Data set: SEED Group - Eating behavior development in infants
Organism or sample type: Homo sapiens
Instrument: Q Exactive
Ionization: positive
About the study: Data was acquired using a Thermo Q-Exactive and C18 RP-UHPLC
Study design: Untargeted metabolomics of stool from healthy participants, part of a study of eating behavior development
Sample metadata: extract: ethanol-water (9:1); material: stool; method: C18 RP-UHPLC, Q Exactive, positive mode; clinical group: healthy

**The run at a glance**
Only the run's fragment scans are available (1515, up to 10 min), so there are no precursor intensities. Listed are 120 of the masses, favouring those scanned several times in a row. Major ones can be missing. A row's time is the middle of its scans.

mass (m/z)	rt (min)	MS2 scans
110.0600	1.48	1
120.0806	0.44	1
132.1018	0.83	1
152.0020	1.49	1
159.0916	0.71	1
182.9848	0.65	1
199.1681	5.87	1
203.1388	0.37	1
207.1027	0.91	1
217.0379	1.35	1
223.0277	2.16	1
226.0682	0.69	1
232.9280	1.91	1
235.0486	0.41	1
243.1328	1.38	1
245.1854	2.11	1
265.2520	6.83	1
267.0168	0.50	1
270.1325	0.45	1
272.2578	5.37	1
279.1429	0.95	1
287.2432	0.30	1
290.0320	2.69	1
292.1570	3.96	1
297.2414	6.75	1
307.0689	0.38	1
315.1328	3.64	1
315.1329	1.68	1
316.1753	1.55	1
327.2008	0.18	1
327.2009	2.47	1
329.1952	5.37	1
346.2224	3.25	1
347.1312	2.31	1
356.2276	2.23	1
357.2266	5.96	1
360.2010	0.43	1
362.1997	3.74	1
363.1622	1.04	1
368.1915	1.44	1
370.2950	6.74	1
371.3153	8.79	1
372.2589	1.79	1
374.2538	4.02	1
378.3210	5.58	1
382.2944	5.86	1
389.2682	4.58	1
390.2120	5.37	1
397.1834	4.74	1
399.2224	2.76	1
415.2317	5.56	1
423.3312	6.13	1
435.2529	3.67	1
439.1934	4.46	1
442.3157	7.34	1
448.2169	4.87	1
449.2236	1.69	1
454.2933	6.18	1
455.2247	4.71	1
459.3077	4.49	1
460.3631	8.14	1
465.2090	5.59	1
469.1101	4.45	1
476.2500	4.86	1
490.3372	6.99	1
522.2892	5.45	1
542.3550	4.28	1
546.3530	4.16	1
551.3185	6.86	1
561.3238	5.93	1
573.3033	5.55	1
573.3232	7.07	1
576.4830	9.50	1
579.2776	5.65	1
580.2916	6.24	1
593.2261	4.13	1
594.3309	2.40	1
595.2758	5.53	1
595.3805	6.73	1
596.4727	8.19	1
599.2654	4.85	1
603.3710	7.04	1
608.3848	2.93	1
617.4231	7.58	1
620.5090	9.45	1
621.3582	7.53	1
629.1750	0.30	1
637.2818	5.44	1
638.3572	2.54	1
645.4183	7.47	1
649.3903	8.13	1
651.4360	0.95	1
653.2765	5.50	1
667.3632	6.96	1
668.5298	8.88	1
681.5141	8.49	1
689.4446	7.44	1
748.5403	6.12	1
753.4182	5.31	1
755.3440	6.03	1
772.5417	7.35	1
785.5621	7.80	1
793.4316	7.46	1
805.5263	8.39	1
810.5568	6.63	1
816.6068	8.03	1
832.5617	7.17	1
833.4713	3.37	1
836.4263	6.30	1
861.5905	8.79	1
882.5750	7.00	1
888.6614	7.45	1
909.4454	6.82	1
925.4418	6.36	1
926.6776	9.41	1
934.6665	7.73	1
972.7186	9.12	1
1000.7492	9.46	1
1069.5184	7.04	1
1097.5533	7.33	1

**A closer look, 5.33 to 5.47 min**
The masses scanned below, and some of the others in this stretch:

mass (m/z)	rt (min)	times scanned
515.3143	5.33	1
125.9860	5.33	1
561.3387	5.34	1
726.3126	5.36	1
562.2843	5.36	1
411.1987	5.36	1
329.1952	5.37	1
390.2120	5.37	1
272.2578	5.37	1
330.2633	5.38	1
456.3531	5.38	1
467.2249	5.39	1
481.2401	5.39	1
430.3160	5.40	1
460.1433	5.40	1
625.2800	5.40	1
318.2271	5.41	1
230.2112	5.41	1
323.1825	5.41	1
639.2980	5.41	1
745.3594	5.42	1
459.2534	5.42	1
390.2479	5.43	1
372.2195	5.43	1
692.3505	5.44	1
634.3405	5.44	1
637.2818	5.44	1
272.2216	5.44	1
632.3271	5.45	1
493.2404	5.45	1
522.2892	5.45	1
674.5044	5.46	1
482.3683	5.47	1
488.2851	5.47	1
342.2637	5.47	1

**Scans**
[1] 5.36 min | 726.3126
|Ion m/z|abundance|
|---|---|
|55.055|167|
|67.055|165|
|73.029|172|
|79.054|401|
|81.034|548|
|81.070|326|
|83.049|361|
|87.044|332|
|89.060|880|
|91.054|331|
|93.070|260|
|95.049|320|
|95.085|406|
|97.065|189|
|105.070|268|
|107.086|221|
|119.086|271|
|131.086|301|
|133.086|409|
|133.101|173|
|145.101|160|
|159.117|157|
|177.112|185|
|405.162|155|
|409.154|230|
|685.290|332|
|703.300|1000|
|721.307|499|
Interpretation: By mass alone: 159.117 C12H15+, 145.101 C11H13+, 131.086 C10H11+, 119.086 C9H11+, 107.086 C8H11+, 105.070 C8H9+, 97.065 C6H9O+, 95.085 C7H11+, 95.049 C6H7O+, 93.070 C7H9+, 91.054 C7H7+, 89.060 C4H9O2+, 87.044 C4H7O2+, 83.049 C5H7O+, 81.070 C6H9+, 81.034 C5H5O+, 79.054 C6H7+, 73.029 C3H5O2+, 67.055 C5H7+, 55.055 C4H7+. Often a marker: 91.054 (benzyl or tropylium), 89.060 (polyethylene glycol unit); isomers are possible.

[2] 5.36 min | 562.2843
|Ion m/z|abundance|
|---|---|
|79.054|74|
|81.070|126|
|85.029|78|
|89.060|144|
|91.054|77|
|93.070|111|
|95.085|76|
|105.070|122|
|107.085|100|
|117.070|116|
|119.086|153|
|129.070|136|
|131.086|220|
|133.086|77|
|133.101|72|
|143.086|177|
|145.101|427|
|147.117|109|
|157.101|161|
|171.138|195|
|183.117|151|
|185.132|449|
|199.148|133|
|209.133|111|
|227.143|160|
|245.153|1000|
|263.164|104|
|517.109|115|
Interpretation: C26H44NO12+; most likely C26H40O12 as [M+NH4]+. No structure assigned.
Fragment ions:
263.164 C16H23O3+
245.153 C16H21O2+
227.143 C16H19O+
209.133 C16H17+
199.148 C15H19+
185.132 C14H17+
183.117 C14H15+
171.138 C10H19O2+
157.101 C12H13+
147.117 C11H15+
145.101 C11H13+
143.086 C11H11+
131.086 C10H11+
129.070 C10H9+
119.086 C9H11+
117.070 C9H9+
107.085 C8H11+
105.070 C8H9+
95.085 C7H11+
93.070 C7H9+
91.054 C7H7+
89.060 C4H9O2+
85.029 C4H5O2+
81.070 C6H9+
79.054 C6H7+

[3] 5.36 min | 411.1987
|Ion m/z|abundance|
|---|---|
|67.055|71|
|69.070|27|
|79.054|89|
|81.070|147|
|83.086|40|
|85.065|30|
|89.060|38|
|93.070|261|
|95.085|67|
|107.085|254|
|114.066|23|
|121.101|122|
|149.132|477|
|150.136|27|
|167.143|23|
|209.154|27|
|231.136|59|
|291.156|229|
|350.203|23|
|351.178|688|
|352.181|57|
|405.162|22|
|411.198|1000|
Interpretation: C19H32NaO8+; most likely C19H32O8 as [M+Na]+. No structure assigned. Class: Carboxylic acids and derivatives.
Fragment ions:
411.198 precursor
351.178 C17H28NaO6+ (loss of C2H4O2)
291.156 C15H24NaO4+
231.136 C13H20NaO2+
149.132 C11H17+
121.101 C9H13+
107.085 C8H11+
95.085 C7H11+
93.070 C7H9+
89.060 C4H9O2+
85.065 C5H9O+
83.086 C6H11+
81.070 C6H9+
79.054 C6H7+
67.055 C5H7+

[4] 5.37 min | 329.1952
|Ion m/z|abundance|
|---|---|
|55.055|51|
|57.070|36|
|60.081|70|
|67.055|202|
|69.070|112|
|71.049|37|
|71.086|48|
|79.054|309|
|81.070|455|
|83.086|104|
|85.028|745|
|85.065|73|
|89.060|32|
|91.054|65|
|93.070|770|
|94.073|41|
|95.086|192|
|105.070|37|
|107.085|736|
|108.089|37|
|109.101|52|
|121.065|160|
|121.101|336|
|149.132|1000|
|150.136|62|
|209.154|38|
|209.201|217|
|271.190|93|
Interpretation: C17H29O6+; most likely C17H28O6 as [M+H]+. No structure assigned.
Fragment ions:
271.190 C15H27O4+ (loss of C2H2O2)
149.132 C11H17+
121.101 C9H13+
121.065 C8H9O+
109.101 C8H13+
107.085 C8H11+
95.086 C7H11+
93.070 C7H9+
91.054 C7H7+
85.065 C5H9O+
85.028 C4H5O2+
83.086 C6H11+
81.070 C6H9+
79.054 C6H7+
71.086 C5H11+
69.070 C5H9+
67.055 C5H7+
55.055 C4H7+

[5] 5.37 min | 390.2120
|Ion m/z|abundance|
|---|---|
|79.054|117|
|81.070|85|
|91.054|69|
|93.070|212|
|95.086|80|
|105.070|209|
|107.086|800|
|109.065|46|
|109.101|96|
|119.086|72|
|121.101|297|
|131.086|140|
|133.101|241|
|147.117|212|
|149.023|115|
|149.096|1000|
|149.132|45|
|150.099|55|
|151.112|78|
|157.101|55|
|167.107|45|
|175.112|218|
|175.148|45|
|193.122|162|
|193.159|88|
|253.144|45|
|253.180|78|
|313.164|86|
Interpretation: C18H32NO8+; most likely C18H28O8 as [M+NH4]+. No structure assigned. Class: Carboxylic acids and derivatives.
Fragment ions:
313.164 C16H25O6+ (loss of C2H7NO2)
253.180 C15H25O3+
253.144 C14H21O4+
193.159 C13H21O+
193.122 C12H17O2+
175.148 C13H19+
175.112 C12H15O+
167.107 C10H15O2+
157.101 C12H13+
151.112 C10H15O+
149.132 C11H17+
149.096 C10H13O+
149.023 C8H5O3+
147.117 C11H15+
131.086 C10H11+
121.101 C9H13+
119.086 C9H11+
109.101 C8H13+
109.065 C7H9O+
107.086 C8H11+
105.070 C8H9+
95.086 C7H11+
93.070 C7H9+
91.054 C7H7+
81.070 C6H9+
79.054 C6H7+

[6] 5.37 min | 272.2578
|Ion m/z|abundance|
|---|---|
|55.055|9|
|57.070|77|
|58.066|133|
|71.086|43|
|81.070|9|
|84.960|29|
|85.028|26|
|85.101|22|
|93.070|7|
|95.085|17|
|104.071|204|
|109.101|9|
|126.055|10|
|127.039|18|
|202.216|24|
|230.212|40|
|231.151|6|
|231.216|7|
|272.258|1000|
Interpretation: [M+H]+ of C16H33NO2; probably 2-(Dodecyldimethylammonio)acetate, CCCCCCCCCCCC[N+](C)(C)CC(=O)[O-] or a near isomer. Class: Carboxylic acids and derivatives.
Fragment ions:
272.258 precursor
230.212 C13H28NO2+ (loss of C3H6)
202.216 C12H28NO+ (loss of C4H6O)
109.101 C8H13+
104.071 C4H10NO2+
95.085 C7H11+
85.101 C6H13+
85.028 C4H5O2+
81.070 C6H9+
71.086 C5H11+
58.066 C3H8N+
57.070 C4H9+
55.055 C4H7+

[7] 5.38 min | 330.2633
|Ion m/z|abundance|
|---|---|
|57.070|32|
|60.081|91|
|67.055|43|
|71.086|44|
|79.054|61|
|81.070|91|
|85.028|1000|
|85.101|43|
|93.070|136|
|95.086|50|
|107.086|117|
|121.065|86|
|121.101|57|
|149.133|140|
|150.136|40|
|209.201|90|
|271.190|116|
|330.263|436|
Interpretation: [M+H]+ of CAR 11:0, C18H35NO4 (rule-based lipid annotation). The spectrum gives chain length, not branching or attachment site.
Fragment ions:
330.263 precursor
271.190 C15H27O4+ (loss of C3H9N)
149.133 C11H17+
121.101 C9H13+
121.065 C8H9O+
107.086 C8H11+
95.086 C7H11+
93.070 C7H9+
85.101 C6H13+
85.028 C4H5O2+
81.070 C6H9+
79.054 C6H7+
71.086 C5H11+
67.055 C5H7+
60.081 C3H10N+

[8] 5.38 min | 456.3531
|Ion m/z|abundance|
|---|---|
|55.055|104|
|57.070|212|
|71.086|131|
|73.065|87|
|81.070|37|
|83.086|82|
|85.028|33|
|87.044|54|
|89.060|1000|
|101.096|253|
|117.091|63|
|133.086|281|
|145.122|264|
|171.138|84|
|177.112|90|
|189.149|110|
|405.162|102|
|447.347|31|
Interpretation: C22H50NO8+; most likely C22H46O8 as [M+NH4]+. No structure assigned. Class: Organooxygen compounds.
Structure candidates for C22H46O8 [M+NH4]+, most likely first:
CCCCCCCCOCCOCCOCCOCCOCCOCCOCCO, p=0.37
CCCCC(CC)COCCOCCOCCOCCOCCOCCOCCO, p=0.06
not listed, p=0.57
Fragment ions:
189.149 C10H21O3+
177.112 C8H17O4+
171.138 C10H19O2+
145.122 C8H17O2+
117.091 C6H13O2+
101.096 C6H13O+
89.060 C4H9O2+
87.044 C4H7O2+
83.086 C6H11+
73.065 C4H9O+
71.086 C5H11+
57.070 C4H9+
55.055 C4H7+

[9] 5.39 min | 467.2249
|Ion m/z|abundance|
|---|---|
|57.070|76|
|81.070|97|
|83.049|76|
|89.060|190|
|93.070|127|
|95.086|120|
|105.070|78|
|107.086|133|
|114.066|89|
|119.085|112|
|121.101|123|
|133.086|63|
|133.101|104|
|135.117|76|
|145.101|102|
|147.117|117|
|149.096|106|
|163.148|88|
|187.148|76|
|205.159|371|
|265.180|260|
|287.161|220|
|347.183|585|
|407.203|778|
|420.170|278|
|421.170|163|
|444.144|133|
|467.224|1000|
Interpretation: C22H36NaO9+; most likely C22H36O9 as [M+Na]+. No structure assigned.
Fragment ions:
467.224 precursor
407.203 C20H32NaO7+ (loss of C2H4O2)
347.183 C18H28NaO5+
287.161 C16H24NaO3+
265.180 C16H25O3+
205.159 C14H21O+
187.148 C14H19+
163.148 C12H19+
149.096 C10H13O+
147.117 C11H15+
145.101 C11H13+
135.117 C10H15+
121.101 C9H13+
119.085 C9H11+
107.086 C8H11+
105.070 C8H9+
95.086 C7H11+
93.070 C7H9+
89.060 C4H9O2+
83.049 C5H7O+
81.070 C6H9+
57.070 C4H9+

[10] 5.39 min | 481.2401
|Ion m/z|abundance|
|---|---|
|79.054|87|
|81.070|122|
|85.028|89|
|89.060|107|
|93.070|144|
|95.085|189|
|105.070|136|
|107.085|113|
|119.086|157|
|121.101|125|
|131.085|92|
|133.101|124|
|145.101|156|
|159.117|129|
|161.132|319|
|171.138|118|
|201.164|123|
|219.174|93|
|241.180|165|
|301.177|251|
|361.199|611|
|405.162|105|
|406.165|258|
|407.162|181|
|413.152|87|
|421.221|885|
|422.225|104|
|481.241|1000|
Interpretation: Tentative composition C23H38NaO9+.
Fragment ions:
481.241 precursor
421.221 C21H34NaO7+ (loss of C2H4O2)
361.199 C19H30NaO5+
301.177 C17H26NaO3+
241.180 C14H25O3+
219.174 C15H23O+
201.164 C15H21+
171.138 C10H19O2+
161.132 C12H17+
159.117 C12H15+
145.101 C11H13+
131.085 C10H11+
121.101 C9H13+
119.086 C9H11+
107.085 C8H11+
105.070 C8H9+
95.085 C7H11+
93.070 C7H9+
89.060 C4H9O2+
85.028 C4H5O2+
81.070 C6H9+
79.054 C6H7+

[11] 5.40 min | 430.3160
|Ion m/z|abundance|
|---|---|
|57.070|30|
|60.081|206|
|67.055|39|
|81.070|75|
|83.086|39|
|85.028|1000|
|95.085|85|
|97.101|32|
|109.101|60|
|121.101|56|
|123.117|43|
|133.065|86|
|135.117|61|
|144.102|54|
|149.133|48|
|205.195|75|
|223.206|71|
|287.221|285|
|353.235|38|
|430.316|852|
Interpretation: Level 3: CAR 16:1;O2 | C23H43NO6 | [M+H]+. The places of the oxygens and of any double bond are not determined.
Fragment ions:
430.316 precursor
287.221 C16H31O4+
223.206 C15H27O+
205.195 C15H25+
149.133 C11H17+
144.102 C7H14NO2+
135.117 C10H15+
133.065 C9H9O+
123.117 C9H15+
121.101 C9H13+
109.101 C8H13+
95.085 C7H11+
85.028 C4H5O2+
81.070 C6H9+
60.081 C3H10N+

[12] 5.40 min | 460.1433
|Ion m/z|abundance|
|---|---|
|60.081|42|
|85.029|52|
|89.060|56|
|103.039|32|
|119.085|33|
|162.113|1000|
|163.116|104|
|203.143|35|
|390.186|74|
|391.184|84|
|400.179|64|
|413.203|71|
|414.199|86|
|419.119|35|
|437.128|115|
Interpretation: By mass alone: 162.113 C7H16NO3+, 89.060 C4H9O2+, 85.029 C4H5O2+. Candidate ion formulas, none certain: C19H26NO12+, score 0.13.

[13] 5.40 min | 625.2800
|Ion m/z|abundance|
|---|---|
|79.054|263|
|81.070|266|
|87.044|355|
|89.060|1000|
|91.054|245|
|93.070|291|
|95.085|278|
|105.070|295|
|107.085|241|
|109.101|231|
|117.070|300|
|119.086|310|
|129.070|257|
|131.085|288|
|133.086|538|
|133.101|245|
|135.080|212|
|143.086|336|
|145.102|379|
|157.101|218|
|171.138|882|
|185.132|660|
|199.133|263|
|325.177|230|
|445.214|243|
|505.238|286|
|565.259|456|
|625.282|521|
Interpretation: Precursor loses C2H4O2 to 565.259. By mass alone: 171.138 C10H19O2+, 157.101 C12H13+, 145.102 C11H13+, 143.086 C11H11+, 135.080 C9H11O+, 131.085 C10H11+, 129.070 C10H9+, 119.086 C9H11+, 117.070 C9H9+, 109.101 C8H13+, 107.085 C8H11+, 105.070 C8H9+, 95.085 C7H11+, 93.070 C7H9+, 91.054 C7H7+, 89.060 C4H9O2+, 87.044 C4H7O2+, 81.070 C6H9+, 79.054 C6H7+. Often a marker: 91.054 (benzyl or tropylium), 89.060 (polyethylene glycol unit); isomers are possible. Candidate ion formulas, none certain: C26H45N2O15+, score 0.42; C38H41O8+, score 0.15.

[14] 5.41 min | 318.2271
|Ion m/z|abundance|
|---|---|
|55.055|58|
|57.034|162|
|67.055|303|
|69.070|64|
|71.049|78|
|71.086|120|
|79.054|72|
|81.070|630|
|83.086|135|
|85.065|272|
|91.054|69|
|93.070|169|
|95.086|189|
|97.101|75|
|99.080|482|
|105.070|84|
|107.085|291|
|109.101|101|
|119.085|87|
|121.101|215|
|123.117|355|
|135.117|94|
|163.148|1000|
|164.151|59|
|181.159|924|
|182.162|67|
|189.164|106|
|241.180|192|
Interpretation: The ion is C16H32NO5+.
Fragment ions:
241.180 C14H25O3+ (loss of C2H7NO2)
189.164 C14H21+
181.159 C12H21O+
163.148 C12H19+
135.117 C10H15+
123.117 C9H15+
121.101 C9H13+
119.085 C9H11+
109.101 C8H13+
107.085 C8H11+
105.070 C8H9+
99.080 C6H11O+
97.101 C7H13+
95.086 C7H11+
93.070 C7H9+
91.054 C7H7+
85.065 C5H9O+
83.086 C6H11+
81.070 C6H9+
79.054 C6H7+
71.086 C5H11+
71.049 C4H7O+
69.070 C5H9+
67.055 C5H7+
57.034 C3H5O+
55.055 C4H7+

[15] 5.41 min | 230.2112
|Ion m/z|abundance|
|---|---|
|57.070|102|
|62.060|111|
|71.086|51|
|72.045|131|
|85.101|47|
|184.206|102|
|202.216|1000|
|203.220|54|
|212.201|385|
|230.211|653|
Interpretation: The ion is C13H28NO2+.
Fragment ions:
230.211 precursor
212.201 C13H26NO+ (loss of H2O)
202.216 C12H28NO+ (loss of CO)
184.206 C12H26N+ (loss of CH2O2)
85.101 C6H13+
72.045 C3H6NO+
71.086 C5H11+
62.060 C2H8NO+
57.070 C4H9+

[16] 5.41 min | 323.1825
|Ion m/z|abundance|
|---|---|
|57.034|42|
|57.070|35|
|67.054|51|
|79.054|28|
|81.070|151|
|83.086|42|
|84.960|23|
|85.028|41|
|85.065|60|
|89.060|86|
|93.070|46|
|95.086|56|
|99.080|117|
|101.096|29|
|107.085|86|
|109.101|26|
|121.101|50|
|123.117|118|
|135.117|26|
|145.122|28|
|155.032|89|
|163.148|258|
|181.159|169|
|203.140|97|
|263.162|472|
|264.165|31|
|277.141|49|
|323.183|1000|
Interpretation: C16H28NaO5+; most likely C16H28O5 as [M+Na]+. No structure assigned.
Fragment ions:
323.183 precursor
277.141 C14H22NaO4+ (loss of C2H6O)
263.162 C14H24NaO3+ (loss of C2H4O2)
203.140 C12H20NaO+
181.159 C12H21O+
163.148 C12H19+
155.032 C5H8NaO4+
145.122 C8H17O2+
135.117 C10H15+
123.117 C9H15+
121.101 C9H13+
109.101 C8H13+
107.085 C8H11+
101.096 C6H13O+
99.080 C6H11O+
95.086 C7H11+
93.070 C7H9+
89.060 C4H9O2+
85.065 C5H9O+
85.028 C4H5O2+
83.086 C6H11+
81.070 C6H9+
79.054 C6H7+
67.054 C5H7+
57.070 C4H9+
57.034 C3H5O+

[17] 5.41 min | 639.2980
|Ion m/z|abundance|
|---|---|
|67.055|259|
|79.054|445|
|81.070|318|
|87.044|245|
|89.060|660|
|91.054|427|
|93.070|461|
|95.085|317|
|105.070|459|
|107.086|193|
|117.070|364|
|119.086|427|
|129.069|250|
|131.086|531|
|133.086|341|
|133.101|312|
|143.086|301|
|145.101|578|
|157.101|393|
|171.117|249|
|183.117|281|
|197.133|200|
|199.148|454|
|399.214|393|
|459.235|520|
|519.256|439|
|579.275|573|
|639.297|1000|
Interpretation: C30H48NaO13+; most likely C30H48O13 as [M+Na]+. No structure assigned. Another ion of the same compound would help confirm this.
Fragment ions:
639.297 precursor
519.256 C26H40NaO9+
459.235 C24H36NaO7+
399.214 C22H32NaO5+
199.148 C15H19+
197.133 C15H17+
183.117 C14H15+
171.117 C13H15+
157.101 C12H13+
145.101 C11H13+
143.086 C11H11+
131.086 C10H11+
129.069 C10H9+
119.086 C9H11+
117.070 C9H9+
107.086 C8H11+
105.070 C8H9+
95.085 C7H11+
93.070 C7H9+
91.054 C7H7+
89.060 C4H9O2+
87.044 C4H7O2+
81.070 C6H9+
79.054 C6H7+
67.055 C5H7+

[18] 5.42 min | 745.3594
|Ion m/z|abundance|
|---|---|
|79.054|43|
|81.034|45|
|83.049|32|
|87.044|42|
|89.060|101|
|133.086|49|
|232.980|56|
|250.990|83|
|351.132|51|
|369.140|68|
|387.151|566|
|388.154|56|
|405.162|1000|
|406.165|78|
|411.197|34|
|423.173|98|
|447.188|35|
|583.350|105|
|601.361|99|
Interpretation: Tentative composition C36H57O16+. This scan alone may not settle the call.
Fragment ions:
405.162 C32H21+
369.140 C14H25O11+
89.060 C4H9O2+
87.044 C4H7O2+
81.034 C5H5O+
79.054 C6H7+

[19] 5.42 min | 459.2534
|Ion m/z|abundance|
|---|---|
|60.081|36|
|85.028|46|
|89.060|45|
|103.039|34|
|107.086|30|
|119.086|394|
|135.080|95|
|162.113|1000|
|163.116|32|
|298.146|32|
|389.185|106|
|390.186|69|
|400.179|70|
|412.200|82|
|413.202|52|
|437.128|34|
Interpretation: By mass alone: 162.113 C7H16NO3+, 135.080 C9H11O+, 119.086 C9H11+.

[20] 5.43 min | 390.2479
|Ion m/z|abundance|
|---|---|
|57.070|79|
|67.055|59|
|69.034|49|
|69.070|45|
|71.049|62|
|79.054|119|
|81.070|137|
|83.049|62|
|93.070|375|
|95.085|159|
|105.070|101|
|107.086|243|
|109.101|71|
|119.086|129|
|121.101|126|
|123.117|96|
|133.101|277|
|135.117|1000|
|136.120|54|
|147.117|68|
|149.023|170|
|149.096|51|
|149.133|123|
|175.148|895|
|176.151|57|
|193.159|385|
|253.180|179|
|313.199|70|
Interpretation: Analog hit: 2-[2-[(Z)-pent-2-enyl]-3-[3,4,5-trihydroxy-6-(hydroxymethyl)oxan-2-yl]oxycyclopentyl]acetic acid | CCC=CCC1C(CC(=O)O)CCC1OC1OC(CO)C(O)C(O)C1O | [M+NH4]+ | delta -1.9793 | +CH2 -O. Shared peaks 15, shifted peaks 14. Formula C19H32O7, [M+NH4]+. The formula is firmer than the structure.
Fragment ions:
193.159 C13H21O+
175.148 C13H19+
149.133 C11H17+
147.117 C11H15+
135.117 C10H15+
121.101 C9H13+
119.086 C9H11+
107.086 C8H11+
105.070 C8H9+
95.085 C7H11+
93.070 C7H9+
83.049 C5H7O+
81.070 C6H9+
79.054 C6H7+
69.070 C5H9+
69.034 C4H5O+
67.055 C5H7+
57.070 C4H9+

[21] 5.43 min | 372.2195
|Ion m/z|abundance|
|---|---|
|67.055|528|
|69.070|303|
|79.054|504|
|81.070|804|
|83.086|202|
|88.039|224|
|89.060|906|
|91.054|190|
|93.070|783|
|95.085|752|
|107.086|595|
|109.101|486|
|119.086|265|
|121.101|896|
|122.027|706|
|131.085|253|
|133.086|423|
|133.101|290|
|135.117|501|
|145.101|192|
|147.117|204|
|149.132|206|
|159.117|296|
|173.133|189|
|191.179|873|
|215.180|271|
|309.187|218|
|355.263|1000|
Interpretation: C19H34NO4S+; most likely C19H33NO4S as [M+H]+. No structure assigned.
Structure candidates for C19H33NO4S [M+H]+, most likely first:
CCCCCCCCCC=CC=CC(CC(=O)O)SCC(N)C(=O)O (in silico), p=0.10
not listed, p=0.90
Fragment ions:
309.187 C18H29O2S+ (loss of CH5NO2)
215.180 C16H23+
191.179 C14H23+
173.133 C13H17+
159.117 C12H15+
149.132 C11H17+
147.117 C11H15+
145.101 C11H13+
135.117 C10H15+
131.085 C10H11+
122.027 C3H8NO2S+
121.101 C9H13+
119.086 C9H11+
109.101 C8H13+
107.086 C8H11+
95.085 C7H11+
93.070 C7H9+
91.054 C7H7+
88.039 C3H6NO2+
83.086 C6H11+
81.070 C6H9+
79.054 C6H7+
69.070 C5H9+
67.055 C5H7+

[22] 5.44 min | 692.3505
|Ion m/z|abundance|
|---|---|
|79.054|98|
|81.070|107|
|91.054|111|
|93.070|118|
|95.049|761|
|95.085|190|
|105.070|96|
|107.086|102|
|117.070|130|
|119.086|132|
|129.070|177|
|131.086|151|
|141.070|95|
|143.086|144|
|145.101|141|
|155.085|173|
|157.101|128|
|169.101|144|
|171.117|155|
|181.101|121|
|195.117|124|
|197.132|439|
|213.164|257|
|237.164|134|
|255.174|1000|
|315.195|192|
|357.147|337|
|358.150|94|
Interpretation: By mass alone: 171.117 C13H15+, 169.101 C13H13+, 157.101 C12H13+, 155.085 C12H11+, 145.101 C11H13+, 143.086 C11H11+, 141.070 C11H9+, 131.086 C10H11+, 129.070 C10H9+, 119.086 C9H11+, 117.070 C9H9+, 107.086 C8H11+, 105.070 C8H9+, 95.085 C7H11+, 95.049 C6H7O+, 93.070 C7H9+, 91.054 C7H7+, 81.070 C6H9+, 79.054 C6H7+. Candidate ion formulas, none certain: C32H54NO15+, score 0.12.

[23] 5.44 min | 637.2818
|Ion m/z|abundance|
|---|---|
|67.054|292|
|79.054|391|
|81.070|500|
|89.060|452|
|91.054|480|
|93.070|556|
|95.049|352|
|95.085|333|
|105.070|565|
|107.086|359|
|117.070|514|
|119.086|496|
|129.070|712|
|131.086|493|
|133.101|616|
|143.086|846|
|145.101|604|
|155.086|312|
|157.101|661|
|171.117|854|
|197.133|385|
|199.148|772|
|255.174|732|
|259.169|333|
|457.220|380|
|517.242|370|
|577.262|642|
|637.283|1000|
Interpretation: Tentative composition C30H46NaO13+.
Fragment ions:
637.283 precursor
577.262 C28H42NaO11+ (loss of C2H4O2)
457.220 C24H34NaO7+
259.169 C17H23O2+
255.174 C18H23O+
199.148 C15H19+
197.133 C15H17+
171.117 C13H15+
157.101 C12H13+
155.086 C12H11+
145.101 C11H13+
143.086 C11H11+
131.086 C10H11+
129.070 C10H9+
119.086 C9H11+
117.070 C9H9+
107.086 C8H11+
105.070 C8H9+
95.085 C7H11+
95.049 C6H7O+
93.070 C7H9+
91.054 C7H7+
89.060 C4H9O2+
81.070 C6H9+
79.054 C6H7+
67.054 C5H7+

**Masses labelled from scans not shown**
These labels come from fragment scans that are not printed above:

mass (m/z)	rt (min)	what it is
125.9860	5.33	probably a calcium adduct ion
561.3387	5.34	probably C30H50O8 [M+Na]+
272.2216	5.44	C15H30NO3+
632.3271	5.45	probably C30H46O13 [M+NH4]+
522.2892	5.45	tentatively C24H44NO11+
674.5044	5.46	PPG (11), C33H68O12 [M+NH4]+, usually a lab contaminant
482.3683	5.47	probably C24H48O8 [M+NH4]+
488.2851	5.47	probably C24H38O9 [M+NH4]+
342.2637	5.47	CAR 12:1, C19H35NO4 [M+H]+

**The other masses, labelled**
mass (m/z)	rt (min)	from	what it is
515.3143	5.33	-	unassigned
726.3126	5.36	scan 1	unassigned
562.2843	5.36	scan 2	probably C26H40O12 [M+NH4]+
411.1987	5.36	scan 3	probably C19H32O8 [M+Na]+
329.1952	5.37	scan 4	probably C17H28O6 [M+H]+
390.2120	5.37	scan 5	probably C18H28O8 [M+NH4]+
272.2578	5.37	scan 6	likely 2-(Dodecyldimethylammonio)acetate or an isomer, C16H33NO2 [M+H]+, usually a lab contaminant
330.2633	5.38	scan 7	CAR 11:0, C18H35NO4 [M+H]+
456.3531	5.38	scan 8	probably C22H46O8 [M+NH4]+
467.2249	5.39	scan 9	probably C22H36O9 [M+Na]+
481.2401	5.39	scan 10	tentatively C23H38NaO9+
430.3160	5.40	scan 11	CAR 16:1;O2, C23H43NO6 [M+H]+
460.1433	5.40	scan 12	unassigned
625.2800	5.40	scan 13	unassigned
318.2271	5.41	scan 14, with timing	probably [M+NH4]+ of the molecule that gives 323.1825 (C16H28O5)
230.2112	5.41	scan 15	C13H28NO2+
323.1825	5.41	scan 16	probably C16H28O5 [M+Na]+
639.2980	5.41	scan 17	probably C30H48O13 [M+Na]+
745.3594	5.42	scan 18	tentatively C36H57O16+
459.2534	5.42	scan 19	unassigned
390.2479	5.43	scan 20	probably C19H32O7 [M+NH4]+
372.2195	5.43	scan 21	probably C19H33NO4S [M+H]+
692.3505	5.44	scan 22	unassigned
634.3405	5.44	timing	probably [M+NH4]+ of the molecule that gives 639.2980 (C30H48O13)
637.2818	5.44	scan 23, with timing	probably [M+Na]+ of the molecule that gives 632.3271 (C30H46O13)
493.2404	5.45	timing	probably [M+Na]+ of the molecule that gives 488.2851 (C24H38O9)

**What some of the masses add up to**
- At 5.41 min, 2 masses probably come from one molecule, C16H28O5: 323.1825 [M+Na]+ and 318.2271 [M+NH4]+.
- At 5.41 min, 2 masses probably come from one molecule, C30H48O13: 639.2980 [M+Na]+ and 634.3405 [M+NH4]+.
- At 5.45 min, 2 masses probably come from one molecule, C30H46O13: 632.3271 [M+NH4]+ and 637.2818 [M+Na]+.
- At 5.47 min, 2 masses probably come from one molecule, C24H38O9: 488.2851 [M+NH4]+ and 493.2404 [M+Na]+.